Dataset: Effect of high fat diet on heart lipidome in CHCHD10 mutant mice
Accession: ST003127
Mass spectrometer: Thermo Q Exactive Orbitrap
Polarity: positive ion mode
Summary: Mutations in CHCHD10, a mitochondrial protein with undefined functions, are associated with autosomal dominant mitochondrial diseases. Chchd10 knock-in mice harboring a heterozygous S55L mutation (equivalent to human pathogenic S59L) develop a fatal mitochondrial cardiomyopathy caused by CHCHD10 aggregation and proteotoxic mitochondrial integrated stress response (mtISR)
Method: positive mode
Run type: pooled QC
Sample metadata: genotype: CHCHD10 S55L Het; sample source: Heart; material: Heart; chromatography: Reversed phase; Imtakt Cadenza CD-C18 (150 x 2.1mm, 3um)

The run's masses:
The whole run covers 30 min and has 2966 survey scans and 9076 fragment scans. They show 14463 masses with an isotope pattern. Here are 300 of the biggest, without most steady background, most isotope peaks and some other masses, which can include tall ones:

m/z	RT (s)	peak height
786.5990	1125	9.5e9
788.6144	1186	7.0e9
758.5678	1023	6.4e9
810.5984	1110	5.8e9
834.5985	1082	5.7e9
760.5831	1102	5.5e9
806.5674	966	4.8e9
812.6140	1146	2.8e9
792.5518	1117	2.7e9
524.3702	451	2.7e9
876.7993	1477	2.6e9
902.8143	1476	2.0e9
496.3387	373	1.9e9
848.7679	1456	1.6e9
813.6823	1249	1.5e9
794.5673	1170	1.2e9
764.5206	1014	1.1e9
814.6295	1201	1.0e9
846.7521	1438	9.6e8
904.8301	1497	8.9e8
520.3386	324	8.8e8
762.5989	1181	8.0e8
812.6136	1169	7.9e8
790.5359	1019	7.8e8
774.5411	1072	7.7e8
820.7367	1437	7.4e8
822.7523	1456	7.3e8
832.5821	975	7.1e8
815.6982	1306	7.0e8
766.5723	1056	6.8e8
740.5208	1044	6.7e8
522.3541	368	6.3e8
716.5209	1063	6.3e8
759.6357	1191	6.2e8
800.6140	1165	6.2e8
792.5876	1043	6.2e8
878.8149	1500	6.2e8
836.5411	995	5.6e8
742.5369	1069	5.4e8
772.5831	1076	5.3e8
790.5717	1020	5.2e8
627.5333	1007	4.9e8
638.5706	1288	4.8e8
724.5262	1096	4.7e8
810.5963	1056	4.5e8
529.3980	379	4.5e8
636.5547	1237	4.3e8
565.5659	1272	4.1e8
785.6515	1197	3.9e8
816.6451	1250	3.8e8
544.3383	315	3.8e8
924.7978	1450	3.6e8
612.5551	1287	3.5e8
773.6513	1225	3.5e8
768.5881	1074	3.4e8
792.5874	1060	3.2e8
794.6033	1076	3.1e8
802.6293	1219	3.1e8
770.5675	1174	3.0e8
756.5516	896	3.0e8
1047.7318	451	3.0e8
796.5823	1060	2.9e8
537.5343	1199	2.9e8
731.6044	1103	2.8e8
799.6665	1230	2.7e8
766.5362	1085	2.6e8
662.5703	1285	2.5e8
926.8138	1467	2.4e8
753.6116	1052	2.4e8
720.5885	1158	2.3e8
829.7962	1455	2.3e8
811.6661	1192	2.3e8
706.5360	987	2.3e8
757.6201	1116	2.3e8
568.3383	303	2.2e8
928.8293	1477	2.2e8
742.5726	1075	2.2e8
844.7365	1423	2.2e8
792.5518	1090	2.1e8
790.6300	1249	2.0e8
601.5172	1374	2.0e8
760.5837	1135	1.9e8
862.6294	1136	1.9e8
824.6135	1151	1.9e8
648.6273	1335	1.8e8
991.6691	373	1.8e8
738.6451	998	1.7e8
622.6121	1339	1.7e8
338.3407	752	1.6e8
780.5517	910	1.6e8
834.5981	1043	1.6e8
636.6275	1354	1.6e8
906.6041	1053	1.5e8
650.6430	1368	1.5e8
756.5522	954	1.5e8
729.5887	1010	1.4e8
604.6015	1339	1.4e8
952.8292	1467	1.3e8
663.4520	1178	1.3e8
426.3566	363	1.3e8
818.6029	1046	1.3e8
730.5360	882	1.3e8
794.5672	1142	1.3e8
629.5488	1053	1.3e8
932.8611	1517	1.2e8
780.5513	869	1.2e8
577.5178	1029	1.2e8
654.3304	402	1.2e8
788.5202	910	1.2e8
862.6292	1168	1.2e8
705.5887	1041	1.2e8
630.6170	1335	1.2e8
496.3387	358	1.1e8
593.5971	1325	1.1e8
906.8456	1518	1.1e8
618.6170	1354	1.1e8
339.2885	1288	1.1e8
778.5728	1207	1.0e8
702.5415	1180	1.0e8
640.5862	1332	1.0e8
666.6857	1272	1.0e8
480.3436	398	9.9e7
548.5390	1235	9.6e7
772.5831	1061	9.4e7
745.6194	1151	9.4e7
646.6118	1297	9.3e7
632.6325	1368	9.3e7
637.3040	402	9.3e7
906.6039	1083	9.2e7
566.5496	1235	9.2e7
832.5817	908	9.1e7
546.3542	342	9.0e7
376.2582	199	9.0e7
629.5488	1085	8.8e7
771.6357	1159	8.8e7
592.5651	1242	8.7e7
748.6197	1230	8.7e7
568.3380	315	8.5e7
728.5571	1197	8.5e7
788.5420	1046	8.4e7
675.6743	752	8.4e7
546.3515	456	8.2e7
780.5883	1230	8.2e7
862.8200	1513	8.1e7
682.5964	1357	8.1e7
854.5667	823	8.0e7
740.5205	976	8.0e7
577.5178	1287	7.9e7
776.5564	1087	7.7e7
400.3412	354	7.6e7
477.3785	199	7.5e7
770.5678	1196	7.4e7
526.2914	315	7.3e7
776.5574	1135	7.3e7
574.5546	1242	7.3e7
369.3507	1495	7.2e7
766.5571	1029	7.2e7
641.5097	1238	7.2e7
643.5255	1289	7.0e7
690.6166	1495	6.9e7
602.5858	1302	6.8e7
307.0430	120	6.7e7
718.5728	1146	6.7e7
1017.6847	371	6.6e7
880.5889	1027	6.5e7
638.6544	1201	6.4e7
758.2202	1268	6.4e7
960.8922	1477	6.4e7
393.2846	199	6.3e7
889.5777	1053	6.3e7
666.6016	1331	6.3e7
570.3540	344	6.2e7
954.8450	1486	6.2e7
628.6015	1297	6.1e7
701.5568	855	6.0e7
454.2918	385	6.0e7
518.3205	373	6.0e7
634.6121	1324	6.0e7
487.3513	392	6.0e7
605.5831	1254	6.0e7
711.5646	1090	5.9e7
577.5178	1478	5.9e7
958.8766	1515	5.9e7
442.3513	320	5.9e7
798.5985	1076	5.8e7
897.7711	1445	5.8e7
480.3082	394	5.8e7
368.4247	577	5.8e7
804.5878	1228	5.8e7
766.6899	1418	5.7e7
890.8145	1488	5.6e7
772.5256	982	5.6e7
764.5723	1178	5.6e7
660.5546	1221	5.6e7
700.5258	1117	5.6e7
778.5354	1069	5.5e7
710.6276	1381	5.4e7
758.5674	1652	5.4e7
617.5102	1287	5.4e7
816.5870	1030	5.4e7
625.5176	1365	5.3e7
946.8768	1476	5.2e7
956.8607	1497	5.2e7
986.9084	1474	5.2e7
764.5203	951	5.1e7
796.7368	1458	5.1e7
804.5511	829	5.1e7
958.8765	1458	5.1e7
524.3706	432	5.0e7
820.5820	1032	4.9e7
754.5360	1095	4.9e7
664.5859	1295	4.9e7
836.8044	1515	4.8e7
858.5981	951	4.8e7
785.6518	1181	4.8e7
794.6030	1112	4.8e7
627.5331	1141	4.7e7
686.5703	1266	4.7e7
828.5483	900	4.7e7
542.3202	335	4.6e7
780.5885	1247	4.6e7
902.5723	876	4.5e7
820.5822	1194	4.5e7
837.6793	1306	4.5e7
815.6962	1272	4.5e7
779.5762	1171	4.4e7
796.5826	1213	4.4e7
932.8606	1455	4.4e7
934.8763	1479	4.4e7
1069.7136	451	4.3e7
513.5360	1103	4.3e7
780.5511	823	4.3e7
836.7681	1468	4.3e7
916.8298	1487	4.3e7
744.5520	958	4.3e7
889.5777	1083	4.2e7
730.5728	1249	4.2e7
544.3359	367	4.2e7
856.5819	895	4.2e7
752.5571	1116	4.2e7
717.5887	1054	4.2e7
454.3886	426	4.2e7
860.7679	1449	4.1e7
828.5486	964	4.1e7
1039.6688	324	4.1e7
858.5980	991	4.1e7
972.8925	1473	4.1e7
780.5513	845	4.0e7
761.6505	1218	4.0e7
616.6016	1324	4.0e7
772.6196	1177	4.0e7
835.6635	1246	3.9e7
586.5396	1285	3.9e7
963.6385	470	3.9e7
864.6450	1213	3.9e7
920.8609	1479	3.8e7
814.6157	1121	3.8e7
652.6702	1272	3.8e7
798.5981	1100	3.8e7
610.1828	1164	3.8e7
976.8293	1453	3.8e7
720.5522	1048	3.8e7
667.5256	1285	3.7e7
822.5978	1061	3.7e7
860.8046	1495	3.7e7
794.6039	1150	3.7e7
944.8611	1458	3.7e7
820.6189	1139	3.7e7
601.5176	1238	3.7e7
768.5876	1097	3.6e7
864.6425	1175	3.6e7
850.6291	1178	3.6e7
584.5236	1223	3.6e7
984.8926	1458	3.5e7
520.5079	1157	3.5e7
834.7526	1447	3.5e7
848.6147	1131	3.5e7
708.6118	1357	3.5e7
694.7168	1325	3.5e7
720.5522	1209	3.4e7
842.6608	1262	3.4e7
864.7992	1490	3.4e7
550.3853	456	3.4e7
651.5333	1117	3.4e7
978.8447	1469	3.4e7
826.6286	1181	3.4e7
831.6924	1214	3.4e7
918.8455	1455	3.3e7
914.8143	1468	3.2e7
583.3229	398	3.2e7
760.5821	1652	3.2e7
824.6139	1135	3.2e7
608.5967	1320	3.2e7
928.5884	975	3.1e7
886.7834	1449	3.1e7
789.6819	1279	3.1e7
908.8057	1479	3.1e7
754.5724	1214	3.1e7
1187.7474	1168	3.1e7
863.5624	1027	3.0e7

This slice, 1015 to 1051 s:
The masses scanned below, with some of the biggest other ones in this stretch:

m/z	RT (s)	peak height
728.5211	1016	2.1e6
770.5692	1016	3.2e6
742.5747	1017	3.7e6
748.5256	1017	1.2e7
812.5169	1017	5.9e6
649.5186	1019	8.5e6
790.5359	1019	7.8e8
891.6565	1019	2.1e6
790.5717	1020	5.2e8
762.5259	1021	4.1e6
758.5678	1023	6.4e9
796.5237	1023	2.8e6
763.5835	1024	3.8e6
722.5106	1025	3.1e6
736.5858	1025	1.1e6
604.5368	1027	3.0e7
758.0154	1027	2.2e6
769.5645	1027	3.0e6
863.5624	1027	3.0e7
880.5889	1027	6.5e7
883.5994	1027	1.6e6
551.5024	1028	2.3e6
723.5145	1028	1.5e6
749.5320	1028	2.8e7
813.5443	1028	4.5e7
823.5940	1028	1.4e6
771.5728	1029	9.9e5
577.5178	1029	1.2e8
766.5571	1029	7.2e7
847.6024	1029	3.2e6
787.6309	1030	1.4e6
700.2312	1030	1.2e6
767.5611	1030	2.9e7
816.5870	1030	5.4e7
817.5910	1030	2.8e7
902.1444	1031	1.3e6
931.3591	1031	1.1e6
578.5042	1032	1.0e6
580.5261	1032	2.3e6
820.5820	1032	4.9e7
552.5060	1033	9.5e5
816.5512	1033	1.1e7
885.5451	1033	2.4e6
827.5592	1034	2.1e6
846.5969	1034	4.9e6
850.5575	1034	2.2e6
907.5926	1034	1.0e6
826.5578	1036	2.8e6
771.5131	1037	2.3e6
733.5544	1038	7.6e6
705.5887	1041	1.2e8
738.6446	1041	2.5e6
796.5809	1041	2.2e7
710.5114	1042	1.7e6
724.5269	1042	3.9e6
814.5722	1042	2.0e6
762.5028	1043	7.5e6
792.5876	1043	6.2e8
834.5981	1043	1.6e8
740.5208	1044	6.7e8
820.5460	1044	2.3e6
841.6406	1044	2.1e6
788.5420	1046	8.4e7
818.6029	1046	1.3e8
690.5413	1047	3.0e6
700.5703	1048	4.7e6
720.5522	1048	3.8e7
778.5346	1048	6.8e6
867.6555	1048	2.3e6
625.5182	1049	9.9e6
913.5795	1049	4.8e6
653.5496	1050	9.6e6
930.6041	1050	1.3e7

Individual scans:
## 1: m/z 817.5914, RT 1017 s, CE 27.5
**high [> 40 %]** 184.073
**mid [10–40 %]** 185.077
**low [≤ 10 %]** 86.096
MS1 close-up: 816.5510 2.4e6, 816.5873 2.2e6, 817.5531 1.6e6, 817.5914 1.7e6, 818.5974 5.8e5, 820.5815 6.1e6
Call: Best ion formula, uncertain: C48H83NO7P+. Likely class: Glycerophospholipids. What was isolated is the M+1 isotope of that ion.

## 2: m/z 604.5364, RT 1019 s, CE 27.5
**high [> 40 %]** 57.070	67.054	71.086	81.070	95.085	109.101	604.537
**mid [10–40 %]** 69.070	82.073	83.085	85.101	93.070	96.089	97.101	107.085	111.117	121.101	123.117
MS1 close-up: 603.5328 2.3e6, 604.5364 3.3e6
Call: Best ion formula, uncertain: C39H71O4+.

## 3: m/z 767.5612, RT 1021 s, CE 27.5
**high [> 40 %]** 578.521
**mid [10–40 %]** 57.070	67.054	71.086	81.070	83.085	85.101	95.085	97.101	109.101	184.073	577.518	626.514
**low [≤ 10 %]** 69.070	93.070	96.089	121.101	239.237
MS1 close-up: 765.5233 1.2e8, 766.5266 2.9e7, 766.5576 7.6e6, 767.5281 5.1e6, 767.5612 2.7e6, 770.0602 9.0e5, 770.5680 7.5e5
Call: The ion is C40H81NO10P+. Likely class: Glycerophospholipids. What was isolated is the M+1 isotope of that ion. The spectrum may be mixed.

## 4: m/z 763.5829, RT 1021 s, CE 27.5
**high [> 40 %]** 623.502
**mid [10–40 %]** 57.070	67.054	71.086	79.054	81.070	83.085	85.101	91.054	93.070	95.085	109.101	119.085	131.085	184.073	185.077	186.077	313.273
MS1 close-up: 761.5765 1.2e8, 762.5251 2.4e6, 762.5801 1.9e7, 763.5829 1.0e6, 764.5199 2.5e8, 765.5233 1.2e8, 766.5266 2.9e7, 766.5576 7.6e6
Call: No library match. Formula: undetermined. By mass alone: 131.085 C10H11+, 119.085 C9H11+, 109.101 C8H13+, 95.085 C7H11+, 93.070 C7H9+, 91.054 C7H7+, 85.101 C6H13+, 83.085 C6H11+, 81.070 C6H9+, 79.054 C6H7+, 71.086 C5H11+, 67.054 C5H7+, 57.070 C4H9+. Often a marker: 91.054 (benzyl or tropylium); isomers are possible.

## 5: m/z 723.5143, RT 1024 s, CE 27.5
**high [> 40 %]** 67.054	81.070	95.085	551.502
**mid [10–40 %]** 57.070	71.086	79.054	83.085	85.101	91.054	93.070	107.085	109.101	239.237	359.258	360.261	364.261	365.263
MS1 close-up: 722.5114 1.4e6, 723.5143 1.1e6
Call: The ion is C41H73NO7P+. Likely class: Glycerophospholipids. What was isolated is the M+1 isotope of that ion.

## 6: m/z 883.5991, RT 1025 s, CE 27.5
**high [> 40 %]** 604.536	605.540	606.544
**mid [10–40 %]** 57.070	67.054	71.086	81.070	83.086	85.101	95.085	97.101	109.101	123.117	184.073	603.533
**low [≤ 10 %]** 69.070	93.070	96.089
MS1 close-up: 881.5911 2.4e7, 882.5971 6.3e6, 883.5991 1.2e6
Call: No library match. Formula: undetermined. By mass alone: 123.117 C9H15+, 109.101 C8H13+, 97.101 C7H13+, 95.085 C7H11+, 93.070 C7H9+, 85.101 C6H13+, 83.086 C6H11+, 81.070 C6H9+, 71.086 C5H11+, 69.070 C5H9+, 67.054 C5H7+, 57.070 C4H9+.

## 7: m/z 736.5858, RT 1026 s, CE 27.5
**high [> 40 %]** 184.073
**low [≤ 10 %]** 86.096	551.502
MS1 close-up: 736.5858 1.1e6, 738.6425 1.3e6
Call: A weak lead: PC O-32:0;O, C40H82NO8P, [M+H]+.
Peak formulas, by exact mass:
- 551.502 = C35H67O4+

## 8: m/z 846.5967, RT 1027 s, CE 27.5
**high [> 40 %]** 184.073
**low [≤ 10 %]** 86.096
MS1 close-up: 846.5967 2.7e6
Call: Best ion formula, uncertain: C49H85NO8P+. This scan alone may not settle the call.
Peak formulas, by exact mass:
- 86.096 = C5H12N+

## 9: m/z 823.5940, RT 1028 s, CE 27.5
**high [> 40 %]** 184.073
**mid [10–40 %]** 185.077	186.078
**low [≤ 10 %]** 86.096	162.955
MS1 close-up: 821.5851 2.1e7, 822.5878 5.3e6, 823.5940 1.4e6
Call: Probably PC 38:6, C46H80NO8P, as [M+NH4]+.
Peak formulas, by exact mass:
- 86.096 = C5H12N+

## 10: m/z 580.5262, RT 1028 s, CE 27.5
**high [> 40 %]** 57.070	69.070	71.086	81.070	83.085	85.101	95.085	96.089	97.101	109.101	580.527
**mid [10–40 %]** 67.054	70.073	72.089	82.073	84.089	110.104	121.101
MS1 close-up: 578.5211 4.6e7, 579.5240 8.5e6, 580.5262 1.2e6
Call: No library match. Formula: undetermined. By mass alone: 121.101 C9H13+, 109.101 C8H13+, 97.101 C7H13+, 95.085 C7H11+, 85.101 C6H13+, 83.085 C6H11+, 81.070 C6H9+, 71.086 C5H11+, 69.070 C5H9+, 67.054 C5H7+, 57.070 C4H9+.

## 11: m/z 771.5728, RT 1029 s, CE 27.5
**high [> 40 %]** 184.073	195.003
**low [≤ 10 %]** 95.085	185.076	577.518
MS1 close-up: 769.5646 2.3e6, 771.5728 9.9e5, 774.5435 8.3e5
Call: Best ion formula, uncertain: C43H81NO8P+. What was isolated is the M+1 isotope of that ion.

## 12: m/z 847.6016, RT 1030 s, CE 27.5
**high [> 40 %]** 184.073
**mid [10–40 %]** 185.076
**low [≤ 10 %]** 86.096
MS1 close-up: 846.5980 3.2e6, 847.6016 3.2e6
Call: Best ion formula, uncertain: C49H85NO8P+.

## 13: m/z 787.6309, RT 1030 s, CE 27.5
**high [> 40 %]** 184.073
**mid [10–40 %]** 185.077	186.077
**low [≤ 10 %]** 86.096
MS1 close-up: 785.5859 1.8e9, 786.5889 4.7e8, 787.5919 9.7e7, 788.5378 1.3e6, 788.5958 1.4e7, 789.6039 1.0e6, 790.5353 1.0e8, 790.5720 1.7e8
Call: Best ion formula, uncertain: C44H88N2O7P+. The spectrum may be mixed.
Peak formulas, by exact mass:
- 86.096 = C5H12N+

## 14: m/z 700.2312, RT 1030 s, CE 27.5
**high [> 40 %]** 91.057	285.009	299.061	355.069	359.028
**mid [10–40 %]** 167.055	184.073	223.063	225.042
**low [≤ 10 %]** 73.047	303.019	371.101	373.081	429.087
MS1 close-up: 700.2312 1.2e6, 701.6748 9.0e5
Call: Likely siloxane background ion.

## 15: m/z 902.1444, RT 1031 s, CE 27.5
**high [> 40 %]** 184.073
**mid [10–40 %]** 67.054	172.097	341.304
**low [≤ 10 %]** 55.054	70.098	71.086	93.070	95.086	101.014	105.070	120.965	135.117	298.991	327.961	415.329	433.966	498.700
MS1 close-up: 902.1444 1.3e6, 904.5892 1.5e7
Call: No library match. Formula: undetermined. By mass alone: 172.097 C8H14NO3+, 135.117 C10H15+, 105.070 C8H9+, 95.086 C7H11+, 93.070 C7H9+, 71.086 C5H11+, 67.054 C5H7+, 55.054 C4H7+.

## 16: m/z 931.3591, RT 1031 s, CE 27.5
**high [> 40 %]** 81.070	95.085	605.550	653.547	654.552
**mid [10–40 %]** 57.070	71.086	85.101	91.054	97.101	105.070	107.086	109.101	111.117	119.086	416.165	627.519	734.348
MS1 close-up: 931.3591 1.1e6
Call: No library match. Formula: undetermined. By mass alone: 119.086 C9H11+, 111.117 C8H15+, 109.101 C8H13+, 107.086 C8H11+, 105.070 C8H9+, 97.101 C7H13+, 95.085 C7H11+, 91.054 C7H7+, 85.101 C6H13+, 81.070 C6H9+, 71.086 C5H11+, 57.070 C4H9+. Often a marker: 91.054 (benzyl or tropylium); isomers are possible.

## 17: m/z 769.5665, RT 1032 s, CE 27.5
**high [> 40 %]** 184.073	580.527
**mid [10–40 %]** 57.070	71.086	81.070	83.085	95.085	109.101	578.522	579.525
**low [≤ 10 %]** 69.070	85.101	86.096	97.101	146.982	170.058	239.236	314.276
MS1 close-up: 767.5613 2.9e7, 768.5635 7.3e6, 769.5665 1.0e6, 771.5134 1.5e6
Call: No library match. Formula: undetermined. By mass alone: 109.101 C8H13+, 97.101 C7H13+, 95.085 C7H11+, 86.096 C5H12N+, 85.101 C6H13+, 83.085 C6H11+, 81.070 C6H9+, 71.086 C5H11+, 69.070 C5H9+, 57.070 C4H9+.

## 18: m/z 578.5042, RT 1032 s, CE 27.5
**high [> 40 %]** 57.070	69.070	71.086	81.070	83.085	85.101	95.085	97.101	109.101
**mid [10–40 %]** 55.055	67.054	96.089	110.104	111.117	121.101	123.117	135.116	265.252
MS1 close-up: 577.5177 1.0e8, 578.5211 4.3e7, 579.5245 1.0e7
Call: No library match. Formula: undetermined. By mass alone: 135.116 C10H15+, 123.117 C9H15+, 121.101 C9H13+, 111.117 C8H15+, 109.101 C8H13+, 97.101 C7H13+, 95.085 C7H11+, 85.101 C6H13+, 83.085 C6H11+, 81.070 C6H9+, 71.086 C5H11+, 69.070 C5H9+, 67.054 C5H7+, 57.070 C4H9+, 55.055 C4H7+. The spectrum may be mixed.

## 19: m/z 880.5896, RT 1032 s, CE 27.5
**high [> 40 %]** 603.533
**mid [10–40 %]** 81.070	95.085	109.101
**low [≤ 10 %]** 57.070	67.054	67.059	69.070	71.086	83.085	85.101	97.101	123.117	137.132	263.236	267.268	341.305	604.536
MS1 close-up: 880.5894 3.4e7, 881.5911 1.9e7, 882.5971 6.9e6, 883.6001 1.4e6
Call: Fragments are those of a phosphatidylinositol. Mass fits PI 36:2, C45H83O13P, as [M+NH4]+.
Peak formulas, by exact mass:
- 57.070 = C4H9+
- 67.054 = C5H7+
- 69.070 = C5H9+
- 71.086 = C5H11+
- 81.070 = C6H9+
- 83.085 = C6H11+
- 85.101 = C6H13+
- 95.085 = C7H11+
- 97.101 = C7H13+
- 109.101 = C8H13+
- 123.117 = C9H15+
- 137.132 = C10H17+
- 263.236 = C18H31O+
- 267.268 = C18H35O+
- 603.533 = C39H71O4+

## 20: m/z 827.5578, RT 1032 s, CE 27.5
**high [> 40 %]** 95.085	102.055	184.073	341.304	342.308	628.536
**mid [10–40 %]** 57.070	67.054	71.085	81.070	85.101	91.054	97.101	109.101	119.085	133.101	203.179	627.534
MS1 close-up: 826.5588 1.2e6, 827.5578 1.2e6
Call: Probably PS 39:4, C45H80NO10P, as [M+H]+. What was isolated is the M+1 isotope of that ion.

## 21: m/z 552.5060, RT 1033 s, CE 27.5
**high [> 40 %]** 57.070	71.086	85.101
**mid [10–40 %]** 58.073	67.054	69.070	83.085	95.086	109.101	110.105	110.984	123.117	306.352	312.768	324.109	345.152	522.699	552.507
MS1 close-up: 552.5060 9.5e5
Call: Best ion formula, uncertain: C35H67O4+.

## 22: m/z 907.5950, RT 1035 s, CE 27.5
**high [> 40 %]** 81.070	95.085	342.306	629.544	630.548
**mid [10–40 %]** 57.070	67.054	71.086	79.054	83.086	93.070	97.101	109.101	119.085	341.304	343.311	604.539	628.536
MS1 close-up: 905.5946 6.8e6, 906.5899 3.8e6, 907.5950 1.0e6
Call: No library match. Formula: undetermined. By mass alone: 119.085 C9H11+, 109.101 C8H13+, 97.101 C7H13+, 95.085 C7H11+, 93.070 C7H9+, 83.086 C6H11+, 81.070 C6H9+, 79.054 C6H7+, 71.086 C5H11+, 67.054 C5H7+, 57.070 C4H9+.

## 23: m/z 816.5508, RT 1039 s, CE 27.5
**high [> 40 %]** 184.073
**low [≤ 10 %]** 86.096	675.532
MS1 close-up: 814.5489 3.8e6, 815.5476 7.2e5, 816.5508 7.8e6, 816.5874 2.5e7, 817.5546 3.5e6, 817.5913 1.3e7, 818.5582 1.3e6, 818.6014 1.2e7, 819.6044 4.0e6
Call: Best ion formula, uncertain: C47H79NO8P+. The spectrum may be mixed.
Peak formulas, by exact mass:
- 86.096 = C5H12N+

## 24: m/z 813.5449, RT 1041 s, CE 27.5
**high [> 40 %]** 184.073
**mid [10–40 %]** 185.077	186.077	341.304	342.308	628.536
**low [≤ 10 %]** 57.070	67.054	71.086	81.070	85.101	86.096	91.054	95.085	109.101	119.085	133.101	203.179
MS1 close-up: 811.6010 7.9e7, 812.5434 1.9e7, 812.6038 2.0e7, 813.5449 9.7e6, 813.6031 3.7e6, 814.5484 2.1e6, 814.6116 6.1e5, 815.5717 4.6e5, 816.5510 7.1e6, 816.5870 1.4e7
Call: Probably PS 38:4, C44H78NO10P, as [M+H]+. What was isolated is the M+1 isotope of that ion.

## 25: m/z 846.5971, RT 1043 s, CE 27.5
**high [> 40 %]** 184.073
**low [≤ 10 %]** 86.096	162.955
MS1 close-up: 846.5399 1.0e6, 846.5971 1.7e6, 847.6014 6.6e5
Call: C49H85NO8P+; most likely C49H84NO8P as [M+H]+. No structure assigned. This scan alone may not settle the call.
Peak formulas, by exact mass:
- 86.096 = C5H12N+

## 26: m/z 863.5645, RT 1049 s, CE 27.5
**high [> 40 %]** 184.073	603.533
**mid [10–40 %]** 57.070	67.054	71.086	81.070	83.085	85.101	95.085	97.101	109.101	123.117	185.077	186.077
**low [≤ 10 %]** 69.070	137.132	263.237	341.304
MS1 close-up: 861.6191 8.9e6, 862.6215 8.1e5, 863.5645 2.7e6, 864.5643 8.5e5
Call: This mass peaks at the same time as that of scan 19, and the two masses fit one molecule, C45H83O13P, as [M+NH4]+ there and [M+H]+ here. Without that clue: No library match. Formula: undetermined. By mass alone: 137.132 C10H17+, 123.117 C9H15+, 109.101 C8H13+, 97.101 C7H13+, 95.085 C7H11+, 85.101 C6H13+, 83.085 C6H11+, 81.070 C6H9+, 71.086 C5H11+, 69.070 C5H9+, 67.054 C5H7+, 57.070 C4H9+.

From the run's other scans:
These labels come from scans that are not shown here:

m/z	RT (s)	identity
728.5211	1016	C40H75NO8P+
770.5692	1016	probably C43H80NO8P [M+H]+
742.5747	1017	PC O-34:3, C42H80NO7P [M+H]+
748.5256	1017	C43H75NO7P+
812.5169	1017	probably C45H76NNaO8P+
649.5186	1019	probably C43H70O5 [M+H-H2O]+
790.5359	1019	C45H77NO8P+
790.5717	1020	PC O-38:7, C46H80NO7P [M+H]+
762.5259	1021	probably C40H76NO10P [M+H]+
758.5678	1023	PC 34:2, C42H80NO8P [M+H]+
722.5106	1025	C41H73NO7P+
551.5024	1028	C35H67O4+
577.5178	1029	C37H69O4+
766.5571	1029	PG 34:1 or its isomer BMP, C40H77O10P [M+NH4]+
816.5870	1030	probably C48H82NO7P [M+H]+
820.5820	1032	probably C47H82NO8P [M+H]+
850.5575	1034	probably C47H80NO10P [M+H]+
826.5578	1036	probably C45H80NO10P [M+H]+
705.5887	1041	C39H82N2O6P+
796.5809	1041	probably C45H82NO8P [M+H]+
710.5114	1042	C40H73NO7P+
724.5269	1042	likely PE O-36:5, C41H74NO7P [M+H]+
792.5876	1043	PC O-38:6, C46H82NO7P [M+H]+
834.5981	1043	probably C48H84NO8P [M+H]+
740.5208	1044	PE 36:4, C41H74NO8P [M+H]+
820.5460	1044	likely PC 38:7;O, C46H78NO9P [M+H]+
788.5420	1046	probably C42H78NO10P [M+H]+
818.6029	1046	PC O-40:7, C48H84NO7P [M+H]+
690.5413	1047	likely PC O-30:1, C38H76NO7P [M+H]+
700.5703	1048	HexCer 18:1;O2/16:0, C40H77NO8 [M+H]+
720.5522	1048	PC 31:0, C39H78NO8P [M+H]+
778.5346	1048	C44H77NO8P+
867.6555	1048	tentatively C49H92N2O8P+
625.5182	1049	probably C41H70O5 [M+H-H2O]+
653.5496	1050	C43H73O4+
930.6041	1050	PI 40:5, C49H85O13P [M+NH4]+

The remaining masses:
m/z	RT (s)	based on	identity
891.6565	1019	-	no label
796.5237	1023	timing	probably [M+K]+ of the molecule that gives 758.5678 (PC 34:2)
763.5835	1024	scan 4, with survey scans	probably an isotope peak of 758.5678
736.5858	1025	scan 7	tentatively PC O-32:0;O, C40H82NO8P [M+H]+
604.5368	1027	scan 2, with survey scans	probably an isotope peak of 603.5334
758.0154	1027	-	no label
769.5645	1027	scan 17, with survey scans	probably an isotope peak of 766.5571
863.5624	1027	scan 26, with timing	probably [M+H]+ of the molecule that gives 880.5889 (PI 36:2)
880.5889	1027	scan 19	PI 36:2, C45H83O13P [M+NH4]+
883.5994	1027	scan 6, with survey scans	probably an isotope peak of 880.5889
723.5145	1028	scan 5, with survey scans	probably an isotope peak of 722.5106
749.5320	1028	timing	probably [M+H]+ of the molecule that gives 766.5571 (PG 34:1 or its isomer BMP)
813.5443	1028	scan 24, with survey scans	probably an isotope peak of 812.5415
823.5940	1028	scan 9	likely PC 38:6, C46H80NO8P [M+NH4]+
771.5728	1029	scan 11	perhaps an isotope peak of C43H81NO8P+
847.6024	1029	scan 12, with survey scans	probably an isotope peak of 846.5969
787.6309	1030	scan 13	tentatively C44H88N2O7P+ (the spectrum may be mixed)
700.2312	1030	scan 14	probably a siloxane background ion
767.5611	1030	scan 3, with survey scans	probably an isotope peak of 766.5571
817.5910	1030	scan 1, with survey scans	probably an isotope peak of 816.5870
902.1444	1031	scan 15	no label
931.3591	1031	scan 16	no label
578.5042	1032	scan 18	no label
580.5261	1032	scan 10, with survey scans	probably an isotope peak of 577.5178
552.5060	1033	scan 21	perhaps an isotope peak of C35H67O4+
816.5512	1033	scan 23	tentatively C47H79NO8P+ (the spectrum may be mixed)
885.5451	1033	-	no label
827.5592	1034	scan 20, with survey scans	probably an isotope peak of 826.5578
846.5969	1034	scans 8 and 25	probably C49H84NO8P [M+H]+
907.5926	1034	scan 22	no label
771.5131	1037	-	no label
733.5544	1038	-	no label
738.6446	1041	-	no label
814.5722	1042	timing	probably [M+Na]+ of the molecule that gives 792.5876 (PC O-38:6)
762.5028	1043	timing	probably [M+Na]+ of the molecule that gives 740.5208 (PE 36:4)
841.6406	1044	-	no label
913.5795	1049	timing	probably [M+H]+ of the molecule that gives 930.6041 (PI 40:5)

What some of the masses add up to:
- At 1023 s, 2 masses probably come from one molecule, PC 34:2 (C42H80NO8P): 758.5678 [M+H]+ and 796.5237 [M+K]+.
- At 1027 s, 2 masses probably come from one molecule, PI 36:2 (C45H83O13P): 880.5889 [M+NH4]+ and 863.5624 [M+H]+.
- At 1029 s, 2 masses probably come from one molecule, PG 34:1 or its isomer BMP (C40H77O10P): 766.5571 [M+NH4]+ and 749.5320 [M+H]+.
- At 1043 s, 2 masses probably come from one molecule, PC O-38:6 (C46H82NO7P): 792.5876 [M+H]+ and 814.5722 [M+Na]+.
- At 1044 s, 2 masses probably come from one molecule, PE 36:4 (C41H74NO8P): 740.5208 [M+H]+ and 762.5028 [M+Na]+.
- At 1050 s, 2 masses probably come from one molecule, PI 40:5 (C49H85O13P): 930.6041 [M+NH4]+ and 913.5795 [M+H]+.